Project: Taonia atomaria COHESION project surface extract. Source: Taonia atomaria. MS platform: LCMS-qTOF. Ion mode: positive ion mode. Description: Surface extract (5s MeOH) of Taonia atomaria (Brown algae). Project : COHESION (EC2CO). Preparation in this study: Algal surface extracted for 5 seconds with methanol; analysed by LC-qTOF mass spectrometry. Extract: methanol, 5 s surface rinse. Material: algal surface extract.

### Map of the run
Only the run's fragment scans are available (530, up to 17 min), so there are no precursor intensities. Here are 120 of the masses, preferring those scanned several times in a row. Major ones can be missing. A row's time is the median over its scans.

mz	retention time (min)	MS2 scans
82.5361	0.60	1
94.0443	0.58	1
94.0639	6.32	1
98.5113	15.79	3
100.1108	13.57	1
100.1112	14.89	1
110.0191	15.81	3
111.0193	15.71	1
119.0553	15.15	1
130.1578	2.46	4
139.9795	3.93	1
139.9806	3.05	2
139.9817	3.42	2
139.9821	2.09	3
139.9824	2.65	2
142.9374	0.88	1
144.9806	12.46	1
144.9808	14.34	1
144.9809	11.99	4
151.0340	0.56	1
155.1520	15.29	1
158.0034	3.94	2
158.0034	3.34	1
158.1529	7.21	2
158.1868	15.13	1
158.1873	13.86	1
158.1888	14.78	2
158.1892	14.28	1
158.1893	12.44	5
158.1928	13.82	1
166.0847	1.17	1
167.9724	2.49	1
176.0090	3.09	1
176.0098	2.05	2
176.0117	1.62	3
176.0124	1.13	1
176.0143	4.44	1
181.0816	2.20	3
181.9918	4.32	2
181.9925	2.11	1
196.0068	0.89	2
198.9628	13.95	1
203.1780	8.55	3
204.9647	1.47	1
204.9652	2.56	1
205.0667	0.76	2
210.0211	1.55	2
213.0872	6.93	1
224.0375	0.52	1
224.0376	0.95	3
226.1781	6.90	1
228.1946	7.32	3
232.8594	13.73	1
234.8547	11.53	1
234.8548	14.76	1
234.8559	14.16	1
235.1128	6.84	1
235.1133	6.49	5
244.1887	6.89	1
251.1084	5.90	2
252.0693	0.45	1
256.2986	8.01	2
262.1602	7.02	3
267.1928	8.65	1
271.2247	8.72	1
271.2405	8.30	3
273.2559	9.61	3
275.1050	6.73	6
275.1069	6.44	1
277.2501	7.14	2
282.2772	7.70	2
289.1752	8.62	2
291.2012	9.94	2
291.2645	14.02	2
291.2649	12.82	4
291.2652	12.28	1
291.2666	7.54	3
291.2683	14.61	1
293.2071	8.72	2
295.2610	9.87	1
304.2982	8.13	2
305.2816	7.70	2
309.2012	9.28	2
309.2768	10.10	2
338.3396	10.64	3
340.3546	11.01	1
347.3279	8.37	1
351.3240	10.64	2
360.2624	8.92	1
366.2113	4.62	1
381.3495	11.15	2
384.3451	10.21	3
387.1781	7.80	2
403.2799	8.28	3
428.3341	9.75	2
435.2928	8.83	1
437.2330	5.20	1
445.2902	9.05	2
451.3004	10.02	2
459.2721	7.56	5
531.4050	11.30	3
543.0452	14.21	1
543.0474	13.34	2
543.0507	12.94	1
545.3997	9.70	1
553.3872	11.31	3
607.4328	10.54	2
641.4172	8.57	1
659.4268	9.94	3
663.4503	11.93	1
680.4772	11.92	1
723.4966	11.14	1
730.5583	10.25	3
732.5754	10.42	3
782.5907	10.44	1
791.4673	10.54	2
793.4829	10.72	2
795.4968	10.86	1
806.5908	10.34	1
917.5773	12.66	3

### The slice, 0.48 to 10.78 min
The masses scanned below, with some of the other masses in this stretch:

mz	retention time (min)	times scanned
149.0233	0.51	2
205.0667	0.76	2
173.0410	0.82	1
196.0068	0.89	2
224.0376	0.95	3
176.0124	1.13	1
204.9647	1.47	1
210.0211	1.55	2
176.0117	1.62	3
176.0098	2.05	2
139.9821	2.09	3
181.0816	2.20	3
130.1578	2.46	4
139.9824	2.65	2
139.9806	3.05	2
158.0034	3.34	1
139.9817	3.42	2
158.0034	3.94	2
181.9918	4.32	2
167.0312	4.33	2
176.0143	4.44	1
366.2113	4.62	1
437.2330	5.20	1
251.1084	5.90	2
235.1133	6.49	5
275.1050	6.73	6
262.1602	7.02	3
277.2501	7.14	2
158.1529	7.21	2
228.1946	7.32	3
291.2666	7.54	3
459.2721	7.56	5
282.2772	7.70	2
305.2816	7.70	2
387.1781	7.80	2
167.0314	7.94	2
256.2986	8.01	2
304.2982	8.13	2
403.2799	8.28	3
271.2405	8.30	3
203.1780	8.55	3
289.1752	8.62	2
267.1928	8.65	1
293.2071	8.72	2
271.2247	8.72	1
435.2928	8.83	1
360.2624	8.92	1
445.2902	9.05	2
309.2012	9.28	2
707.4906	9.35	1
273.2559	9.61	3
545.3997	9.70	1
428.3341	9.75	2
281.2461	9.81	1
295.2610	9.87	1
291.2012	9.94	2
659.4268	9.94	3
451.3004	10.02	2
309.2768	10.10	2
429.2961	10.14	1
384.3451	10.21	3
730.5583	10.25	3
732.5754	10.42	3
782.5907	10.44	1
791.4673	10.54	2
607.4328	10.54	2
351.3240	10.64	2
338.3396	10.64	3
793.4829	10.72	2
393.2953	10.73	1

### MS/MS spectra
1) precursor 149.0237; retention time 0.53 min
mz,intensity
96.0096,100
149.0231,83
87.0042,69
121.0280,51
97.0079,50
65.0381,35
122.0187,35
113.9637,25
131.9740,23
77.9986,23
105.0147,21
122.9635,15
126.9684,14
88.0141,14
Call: No confident formula. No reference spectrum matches.

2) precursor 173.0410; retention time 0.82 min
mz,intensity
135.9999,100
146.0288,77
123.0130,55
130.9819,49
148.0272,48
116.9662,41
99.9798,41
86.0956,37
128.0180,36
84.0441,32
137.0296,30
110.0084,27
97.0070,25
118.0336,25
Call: No confident formula. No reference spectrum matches.

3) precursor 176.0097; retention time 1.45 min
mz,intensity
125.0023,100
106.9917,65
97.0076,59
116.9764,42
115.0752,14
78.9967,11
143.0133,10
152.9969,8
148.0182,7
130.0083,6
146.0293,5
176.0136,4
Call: Formula candidates: C5H7NO4P+ 0.21. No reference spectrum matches.

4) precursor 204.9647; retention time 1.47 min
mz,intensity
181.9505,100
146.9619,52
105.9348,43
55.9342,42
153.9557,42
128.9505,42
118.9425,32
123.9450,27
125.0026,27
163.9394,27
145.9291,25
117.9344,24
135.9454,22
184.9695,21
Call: Likely inorganic or metal-containing ion. Confidence 0.80.

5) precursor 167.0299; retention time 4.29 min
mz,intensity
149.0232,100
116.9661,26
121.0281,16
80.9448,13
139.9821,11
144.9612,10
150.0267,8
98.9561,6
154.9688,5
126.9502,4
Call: Likely inorganic or metal-containing ion. Confidence 0.80.

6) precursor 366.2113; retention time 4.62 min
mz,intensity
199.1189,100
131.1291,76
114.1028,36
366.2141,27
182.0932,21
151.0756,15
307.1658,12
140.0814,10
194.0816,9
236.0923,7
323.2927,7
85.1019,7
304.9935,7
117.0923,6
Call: Small ions: 140.0814 C6H10N3O+, 131.1291 C5H15N4+, 85.1019 C6H13+. Formula candidates: C17H28N5O4+ 0.24. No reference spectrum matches.

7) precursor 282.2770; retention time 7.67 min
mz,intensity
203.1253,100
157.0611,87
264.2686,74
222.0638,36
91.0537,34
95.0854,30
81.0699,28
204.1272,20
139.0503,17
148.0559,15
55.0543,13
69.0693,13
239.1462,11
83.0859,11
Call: Best ion formula, uncertain: C18H36NO+. Some main peaks are unassigned, so the spectrum may be mixed.

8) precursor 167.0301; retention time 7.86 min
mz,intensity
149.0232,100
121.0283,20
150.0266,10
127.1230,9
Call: Likely formula C8H6O4 ([M+H]+, ion C8H7O4+). Confidence 0.84.
Chance of each structure for C8H6O4 [M+H]+:
- 10% Terephthalic acid, O=C(O)c1ccc(C(=O)O)cc1
- 5% 3-(2-formylfuran-3-yl)prop-2-enoic acid, O=Cc1occc1C=CC(=O)O
- 85% other
Annotated peaks:
- 121.0283 C7H5O2+ (CH2O2 lost)
- 149.0232 C8H5O3+ (H2O lost)

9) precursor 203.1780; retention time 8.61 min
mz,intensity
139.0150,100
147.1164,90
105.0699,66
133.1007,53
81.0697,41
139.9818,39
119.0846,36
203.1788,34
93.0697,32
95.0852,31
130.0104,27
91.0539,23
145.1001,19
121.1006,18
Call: The ion is C15H23+. Confidence 1.00.
Annotated peaks:
- 81.0697 C6H9+
- 91.0539 C7H7+
- 93.0697 C7H9+
- 95.0852 C7H11+
- 105.0699 C8H9+ (C7H14 lost)
- 119.0846 C9H11+ (C6H12 lost)
- 121.1006 C9H13+ (C6H10 lost)
- 133.1007 C10H13+ (C5H10 lost)
- 147.1164 C11H15+ (C4H8 lost)
- 203.1788 C15H23+ (precursor)

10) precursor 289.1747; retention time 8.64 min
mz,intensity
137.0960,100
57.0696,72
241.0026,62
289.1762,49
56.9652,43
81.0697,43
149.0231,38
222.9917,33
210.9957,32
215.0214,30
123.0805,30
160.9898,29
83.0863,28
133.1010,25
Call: Likely formula C16H26O3 ([M+Na]+, ion C16H26NaO3+).

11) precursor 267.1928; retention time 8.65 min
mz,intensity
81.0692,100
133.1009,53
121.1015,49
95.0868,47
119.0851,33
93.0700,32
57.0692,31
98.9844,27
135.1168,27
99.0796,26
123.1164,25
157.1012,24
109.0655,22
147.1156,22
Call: Comes out with scan 10, and together they fit one molecule, C16H26O3, as [M+Na]+ there and [M+H]+ here. The ion is then C16H27O3+.
Annotated peaks:
- 57.0692 C4H9+
- 81.0692 C6H9+
- 93.0700 C7H9+
- 99.0796 C6H11O+
- 109.0655 C7H9O+
- 119.0851 C9H11+
- 121.1015 C9H13+
- 123.1164 C9H15+
- 133.1009 C10H13+
- 135.1168 C10H15+

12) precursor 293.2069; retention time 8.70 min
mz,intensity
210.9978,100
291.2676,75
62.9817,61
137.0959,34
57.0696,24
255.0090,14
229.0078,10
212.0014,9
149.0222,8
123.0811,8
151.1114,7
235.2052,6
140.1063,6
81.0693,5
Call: The ion is C16H30NaO3+. This ion alone may not settle the call. Some main peaks are unassigned, so the spectrum may be mixed.

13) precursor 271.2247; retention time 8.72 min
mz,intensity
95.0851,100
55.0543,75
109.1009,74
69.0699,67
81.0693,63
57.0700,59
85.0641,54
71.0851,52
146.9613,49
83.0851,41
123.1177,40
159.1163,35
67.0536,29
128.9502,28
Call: Likely formula C16H30O3 ([M+H]+, ion C16H31O3+). Confidence 0.82.
Annotated peaks:
- 55.0543 C4H7+
- 57.0700 C4H9+
- 67.0536 C5H7+
- 69.0699 C5H9+
- 71.0851 C5H11+
- 81.0693 C6H9+
- 83.0851 C6H11+
- 85.0641 C5H9O+
- 95.0851 C7H11+
- 109.1009 C8H13+
- 123.1177 C9H15+

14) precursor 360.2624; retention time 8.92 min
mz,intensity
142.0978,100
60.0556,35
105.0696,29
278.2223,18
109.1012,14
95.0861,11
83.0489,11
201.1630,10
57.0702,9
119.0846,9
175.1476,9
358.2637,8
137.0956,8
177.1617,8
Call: Best ion formula, uncertain: C21H34N3O2+. Confidence 0.61.
Chance of each structure for C21H33N3O2 [M+H]+:
- 39% CC(C)=CCCC(C)=CCCC(C)=CC(=O)NC(=N)NC(=O)C=C(C)C
- 14% dotofide, C=C1CCCC(C)(C)C1CCC(C)=CC(=O)NC(=N)NC(=O)C=C(C)C
- 47% other
Annotated peaks:
- 57.0702 C4H9+
- 83.0489 C5H7O+
- 95.0861 C7H11+
- 105.0696 C8H9+
- 109.1012 C8H13+
- 119.0846 C9H11+
- 137.0956 C9H13O+
- 142.0978 C6H12N3O+
- 175.1476 C13H19+
- 201.1630 C15H21+
- 278.2223 C16H28N3O+ (C5H6O lost)

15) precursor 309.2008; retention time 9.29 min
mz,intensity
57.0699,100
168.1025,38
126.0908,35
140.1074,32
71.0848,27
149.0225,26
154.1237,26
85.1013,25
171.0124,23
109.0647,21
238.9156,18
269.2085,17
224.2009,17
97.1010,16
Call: Small ions: 140.1074 C8H14NO+, 97.1010 C7H13+, 85.1013 C6H13+, 71.0848 C5H11+, 57.0699 C4H9+. No confident formula. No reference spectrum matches.

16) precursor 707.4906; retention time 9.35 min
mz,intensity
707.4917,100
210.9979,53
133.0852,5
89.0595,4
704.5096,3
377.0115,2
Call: Small ions: 89.0595 C4H9O2+. Formula candidates: C36H72N2O9P+ 0.09. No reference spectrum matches.

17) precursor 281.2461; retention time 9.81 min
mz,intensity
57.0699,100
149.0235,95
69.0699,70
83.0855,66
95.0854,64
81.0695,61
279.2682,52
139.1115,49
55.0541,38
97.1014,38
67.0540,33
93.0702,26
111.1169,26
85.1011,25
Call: The ion is C18H33O2+. Confidence 1.00.
Annotated peaks:
- 55.0541 C4H7+
- 57.0699 C4H9+
- 67.0540 C5H7+
- 69.0699 C5H9+
- 81.0695 C6H9+
- 83.0855 C6H11+
- 85.1011 C6H13+
- 93.0702 C7H9+
- 95.0854 C7H11+
- 97.1014 C7H13+
- 111.1169 C8H15+
- 139.1115 C9H15O+

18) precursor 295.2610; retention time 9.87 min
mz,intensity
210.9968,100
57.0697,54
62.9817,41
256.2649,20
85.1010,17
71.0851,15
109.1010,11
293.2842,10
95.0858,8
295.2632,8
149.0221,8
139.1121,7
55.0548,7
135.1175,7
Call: Small ions: 109.1010 C8H13+, 95.0858 C7H11+, 85.1010 C6H13+, 71.0851 C5H11+, 57.0697 C4H9+, 55.0548 C4H7+. No confident formula. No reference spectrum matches.

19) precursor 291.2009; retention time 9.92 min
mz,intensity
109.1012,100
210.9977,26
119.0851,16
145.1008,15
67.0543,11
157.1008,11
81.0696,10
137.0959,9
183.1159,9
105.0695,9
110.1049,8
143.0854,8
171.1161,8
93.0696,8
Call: Small ions: 81.0696 C6H9+, 67.0543 C5H7+. No confident formula. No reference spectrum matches.

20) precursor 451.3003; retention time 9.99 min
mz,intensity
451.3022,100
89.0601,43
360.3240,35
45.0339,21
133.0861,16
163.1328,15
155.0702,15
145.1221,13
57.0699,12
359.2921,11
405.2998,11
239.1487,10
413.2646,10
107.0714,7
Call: Likely formula C24H44O6 ([M+Na]+, ion C24H44NaO6+). A better scan would help confirm this. Confidence 0.87.
Annotated peaks:
- 45.0339 C2H5O+
- 57.0699 C4H9+
- 145.1221 C8H17O2+
- 155.0702 C8H11O3+
- 163.1328 C8H19O3+
- 239.1487 C10H23O6+
- 359.2921 C22H40NaO2+ (C2H4O4 lost)
- 405.2998 C23H42NaO4+ (CH2O2 lost)

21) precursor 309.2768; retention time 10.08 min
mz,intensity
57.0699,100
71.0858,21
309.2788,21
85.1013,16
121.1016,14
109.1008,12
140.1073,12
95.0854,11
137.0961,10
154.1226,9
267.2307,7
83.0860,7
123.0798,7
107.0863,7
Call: Likely formula C20H36O2 ([M+H]+, ion C20H37O2+). Confidence 0.79.
Annotated peaks:
- 57.0699 C4H9+
- 71.0858 C5H11+
- 83.0860 C6H11+
- 85.1013 C6H13+
- 95.0854 C7H11+
- 107.0863 C8H11+
- 109.1008 C8H13+
- 121.1016 C9H13+
- 123.0798 C8H11O+
- 137.0961 C9H13O+
- 267.2307 C17H31O2+ (C3H6 lost)
- 309.2788 C20H37O2+ (precursor)

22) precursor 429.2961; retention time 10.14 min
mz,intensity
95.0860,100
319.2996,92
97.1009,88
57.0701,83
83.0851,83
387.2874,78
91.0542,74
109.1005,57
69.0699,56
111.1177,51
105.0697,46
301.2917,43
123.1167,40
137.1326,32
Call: Best ion formula, uncertain: C27H41O4+. The call may need more than this one scan. Confidence 0.62.
Annotated peaks:
- 57.0701 C4H9+
- 69.0699 C5H9+
- 83.0851 C6H11+
- 91.0542 C7H7+
- 95.0860 C7H11+
- 97.1009 C7H13+
- 105.0697 C8H9+
- 109.1005 C8H13+
- 111.1177 C8H15+
- 123.1167 C9H15+
- 137.1326 C10H17+
- 387.2874 C25H39O3+ (C2H2O lost)

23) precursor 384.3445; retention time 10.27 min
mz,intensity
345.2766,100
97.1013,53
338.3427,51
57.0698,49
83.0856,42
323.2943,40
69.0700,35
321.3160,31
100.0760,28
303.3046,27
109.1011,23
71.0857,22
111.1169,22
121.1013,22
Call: Likely formula C23H45NO3 ([M+H]+, ion C23H46NO3+). Confidence 0.91.
Chance of each structure for C23H45NO3 [M+H]+:
- 14% 23-amino-23-oxotricosanoic acid, NC(=O)CCCCCCCCCCCCCCCCCCCCCC(=O)O
- 86% other
Annotated peaks:
- 57.0698 C4H9+
- 69.0700 C5H9+
- 71.0857 C5H11+
- 83.0856 C6H11+
- 97.1013 C7H13+
- 100.0760 C5H10NO+
- 109.1011 C8H13+
- 111.1169 C8H15+
- 121.1013 C9H13+
- 303.3046 C22H39+
- 321.3160 C22H41O+ (CH5NO2 lost)
- 323.2943 C21H39O2+ (C2H7NO lost)
- 338.3427 C22H44NO+ (CH2O2 lost)

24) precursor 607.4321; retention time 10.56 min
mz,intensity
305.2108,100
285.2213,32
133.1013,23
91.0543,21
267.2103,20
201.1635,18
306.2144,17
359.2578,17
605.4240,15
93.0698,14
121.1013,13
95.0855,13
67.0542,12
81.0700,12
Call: Best ion formula, uncertain: C39H59O5+.
Annotated peaks:
- 67.0542 C5H7+
- 81.0700 C6H9+
- 91.0543 C7H7+
- 93.0698 C7H9+
- 95.0855 C7H11+
- 121.1013 C9H13+
- 133.1013 C10H13+
- 201.1635 C15H21+
- 267.2103 C20H27+
- 285.2213 C20H29O+
- 305.2108 C19H29O3+
- 359.2578 C23H35O3+

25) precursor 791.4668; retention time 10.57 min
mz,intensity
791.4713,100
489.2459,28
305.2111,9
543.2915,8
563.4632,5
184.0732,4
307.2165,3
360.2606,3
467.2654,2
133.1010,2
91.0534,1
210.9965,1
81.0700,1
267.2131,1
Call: Small ions: 133.1010 C10H13+, 91.0534 C7H7+. No confident formula. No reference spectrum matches.

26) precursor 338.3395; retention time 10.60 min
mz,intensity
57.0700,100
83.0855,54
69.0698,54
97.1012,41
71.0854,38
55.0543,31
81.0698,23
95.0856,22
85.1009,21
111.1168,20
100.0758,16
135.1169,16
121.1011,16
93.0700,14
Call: Likely the lipid FA 22:1 amide (C22H43NO, [M+H]+). A better scan would help confirm this. Confidence 0.86.
Annotated peaks:
- 55.0543 C4H7+
- 57.0700 C4H9+
- 69.0698 C5H9+
- 71.0854 C5H11+
- 81.0698 C6H9+
- 83.0855 C6H11+
- 85.1009 C6H13+
- 93.0700 C7H9+
- 95.0856 C7H11+
- 97.1012 C7H13+
- 100.0758 C5H10NO+
- 111.1168 C8H15+
- 121.1011 C9H13+
- 135.1169 C10H15+

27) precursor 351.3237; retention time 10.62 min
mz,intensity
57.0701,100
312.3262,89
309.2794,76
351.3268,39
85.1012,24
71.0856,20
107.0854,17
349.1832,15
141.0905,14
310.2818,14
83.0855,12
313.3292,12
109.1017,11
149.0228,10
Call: Mass differences fit C3H6 to 309.2794. Small ions: 109.1017 C8H13+, 107.0854 C8H11+, 85.1012 C6H13+, 83.0855 C6H11+, 71.0856 C5H11+, 57.0701 C4H9+. No confident formula. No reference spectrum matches.

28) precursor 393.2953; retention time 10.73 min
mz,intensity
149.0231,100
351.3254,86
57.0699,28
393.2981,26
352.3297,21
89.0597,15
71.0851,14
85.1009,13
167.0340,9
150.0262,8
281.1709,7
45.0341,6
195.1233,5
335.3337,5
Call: Best ion formula, uncertain: C22H42NaO4+.

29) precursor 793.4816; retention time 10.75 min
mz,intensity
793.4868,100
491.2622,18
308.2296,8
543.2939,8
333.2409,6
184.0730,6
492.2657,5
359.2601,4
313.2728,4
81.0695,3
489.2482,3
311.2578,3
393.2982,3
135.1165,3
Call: Small ions: 135.1165 C10H15+, 81.0695 C6H9+. No confident formula. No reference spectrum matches.

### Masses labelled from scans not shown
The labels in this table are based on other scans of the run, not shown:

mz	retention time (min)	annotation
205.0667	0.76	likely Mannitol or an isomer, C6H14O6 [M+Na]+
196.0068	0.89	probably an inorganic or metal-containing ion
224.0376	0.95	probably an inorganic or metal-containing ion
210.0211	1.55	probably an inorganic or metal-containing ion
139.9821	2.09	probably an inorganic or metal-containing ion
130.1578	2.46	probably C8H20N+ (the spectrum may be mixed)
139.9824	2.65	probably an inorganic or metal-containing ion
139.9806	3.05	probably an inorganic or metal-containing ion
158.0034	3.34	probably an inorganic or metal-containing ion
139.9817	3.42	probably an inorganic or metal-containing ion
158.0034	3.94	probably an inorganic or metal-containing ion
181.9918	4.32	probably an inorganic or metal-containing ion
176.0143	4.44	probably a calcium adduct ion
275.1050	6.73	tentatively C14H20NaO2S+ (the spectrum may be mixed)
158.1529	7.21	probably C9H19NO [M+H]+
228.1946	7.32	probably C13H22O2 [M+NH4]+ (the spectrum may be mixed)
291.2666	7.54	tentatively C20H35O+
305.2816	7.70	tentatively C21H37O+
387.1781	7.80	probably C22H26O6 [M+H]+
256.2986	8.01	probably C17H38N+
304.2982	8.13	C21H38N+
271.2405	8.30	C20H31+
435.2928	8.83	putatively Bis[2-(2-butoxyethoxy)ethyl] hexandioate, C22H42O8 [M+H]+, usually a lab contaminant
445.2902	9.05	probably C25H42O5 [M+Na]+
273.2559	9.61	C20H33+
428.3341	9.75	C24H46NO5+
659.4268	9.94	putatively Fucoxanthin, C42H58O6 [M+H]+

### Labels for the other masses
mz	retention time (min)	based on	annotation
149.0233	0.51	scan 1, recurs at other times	not assigned (perhaps background, or a peak's tail)
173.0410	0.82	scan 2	not assigned
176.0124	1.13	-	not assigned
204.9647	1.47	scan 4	probably an inorganic or metal-containing ion
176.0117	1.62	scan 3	not assigned
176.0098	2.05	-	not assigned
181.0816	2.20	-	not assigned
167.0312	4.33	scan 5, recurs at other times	probably an inorganic or metal-containing ion (perhaps background, or a peak's tail)
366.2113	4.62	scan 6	not assigned
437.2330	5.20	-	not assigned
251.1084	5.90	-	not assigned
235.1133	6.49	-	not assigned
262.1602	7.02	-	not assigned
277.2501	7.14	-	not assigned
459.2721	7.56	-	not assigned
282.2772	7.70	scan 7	tentatively C18H36NO+ (the spectrum may be mixed)
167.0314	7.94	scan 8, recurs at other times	probably C8H6O4 [M+H]+ (perhaps background, or a peak's tail)
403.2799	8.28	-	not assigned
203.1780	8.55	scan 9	C15H23+
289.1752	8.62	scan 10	probably C16H26O3 [M+Na]+
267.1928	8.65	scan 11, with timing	probably [M+H]+ of the molecule that gives 289.1752 (C16H26O3)
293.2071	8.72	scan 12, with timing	probably [M+Na]+ of the molecule that gives 271.2247 (C16H30O3)
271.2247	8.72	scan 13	probably C16H30O3 [M+H]+
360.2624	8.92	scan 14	tentatively C21H34N3O2+
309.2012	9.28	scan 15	not assigned
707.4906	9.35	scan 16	not assigned
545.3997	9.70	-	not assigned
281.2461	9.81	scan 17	C18H33O2+
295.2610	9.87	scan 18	not assigned
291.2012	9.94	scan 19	not assigned
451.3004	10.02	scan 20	probably C24H44O6 [M+Na]+
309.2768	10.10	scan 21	probably C20H36O2 [M+H]+
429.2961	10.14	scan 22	tentatively C27H41O4+
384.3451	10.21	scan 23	probably C23H45NO3 [M+H]+
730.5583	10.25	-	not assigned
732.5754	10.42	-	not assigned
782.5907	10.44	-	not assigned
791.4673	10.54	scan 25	not assigned
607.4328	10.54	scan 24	tentatively C39H59O5+
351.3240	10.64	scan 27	not assigned
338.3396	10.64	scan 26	likely FA 22:1 amide, C22H43NO [M+H]+, usually a lab contaminant
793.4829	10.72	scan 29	not assigned
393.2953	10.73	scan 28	tentatively C22H42NaO4+

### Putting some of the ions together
- At 8.62 min, 2 masses probably come from one molecule, C16H26O3: 289.1752 [M+Na]+ and 267.1928 [M+H]+.
- At 8.72 min, 2 masses probably come from one molecule, C16H30O3: 271.2247 [M+H]+ and 293.2071 [M+Na]+.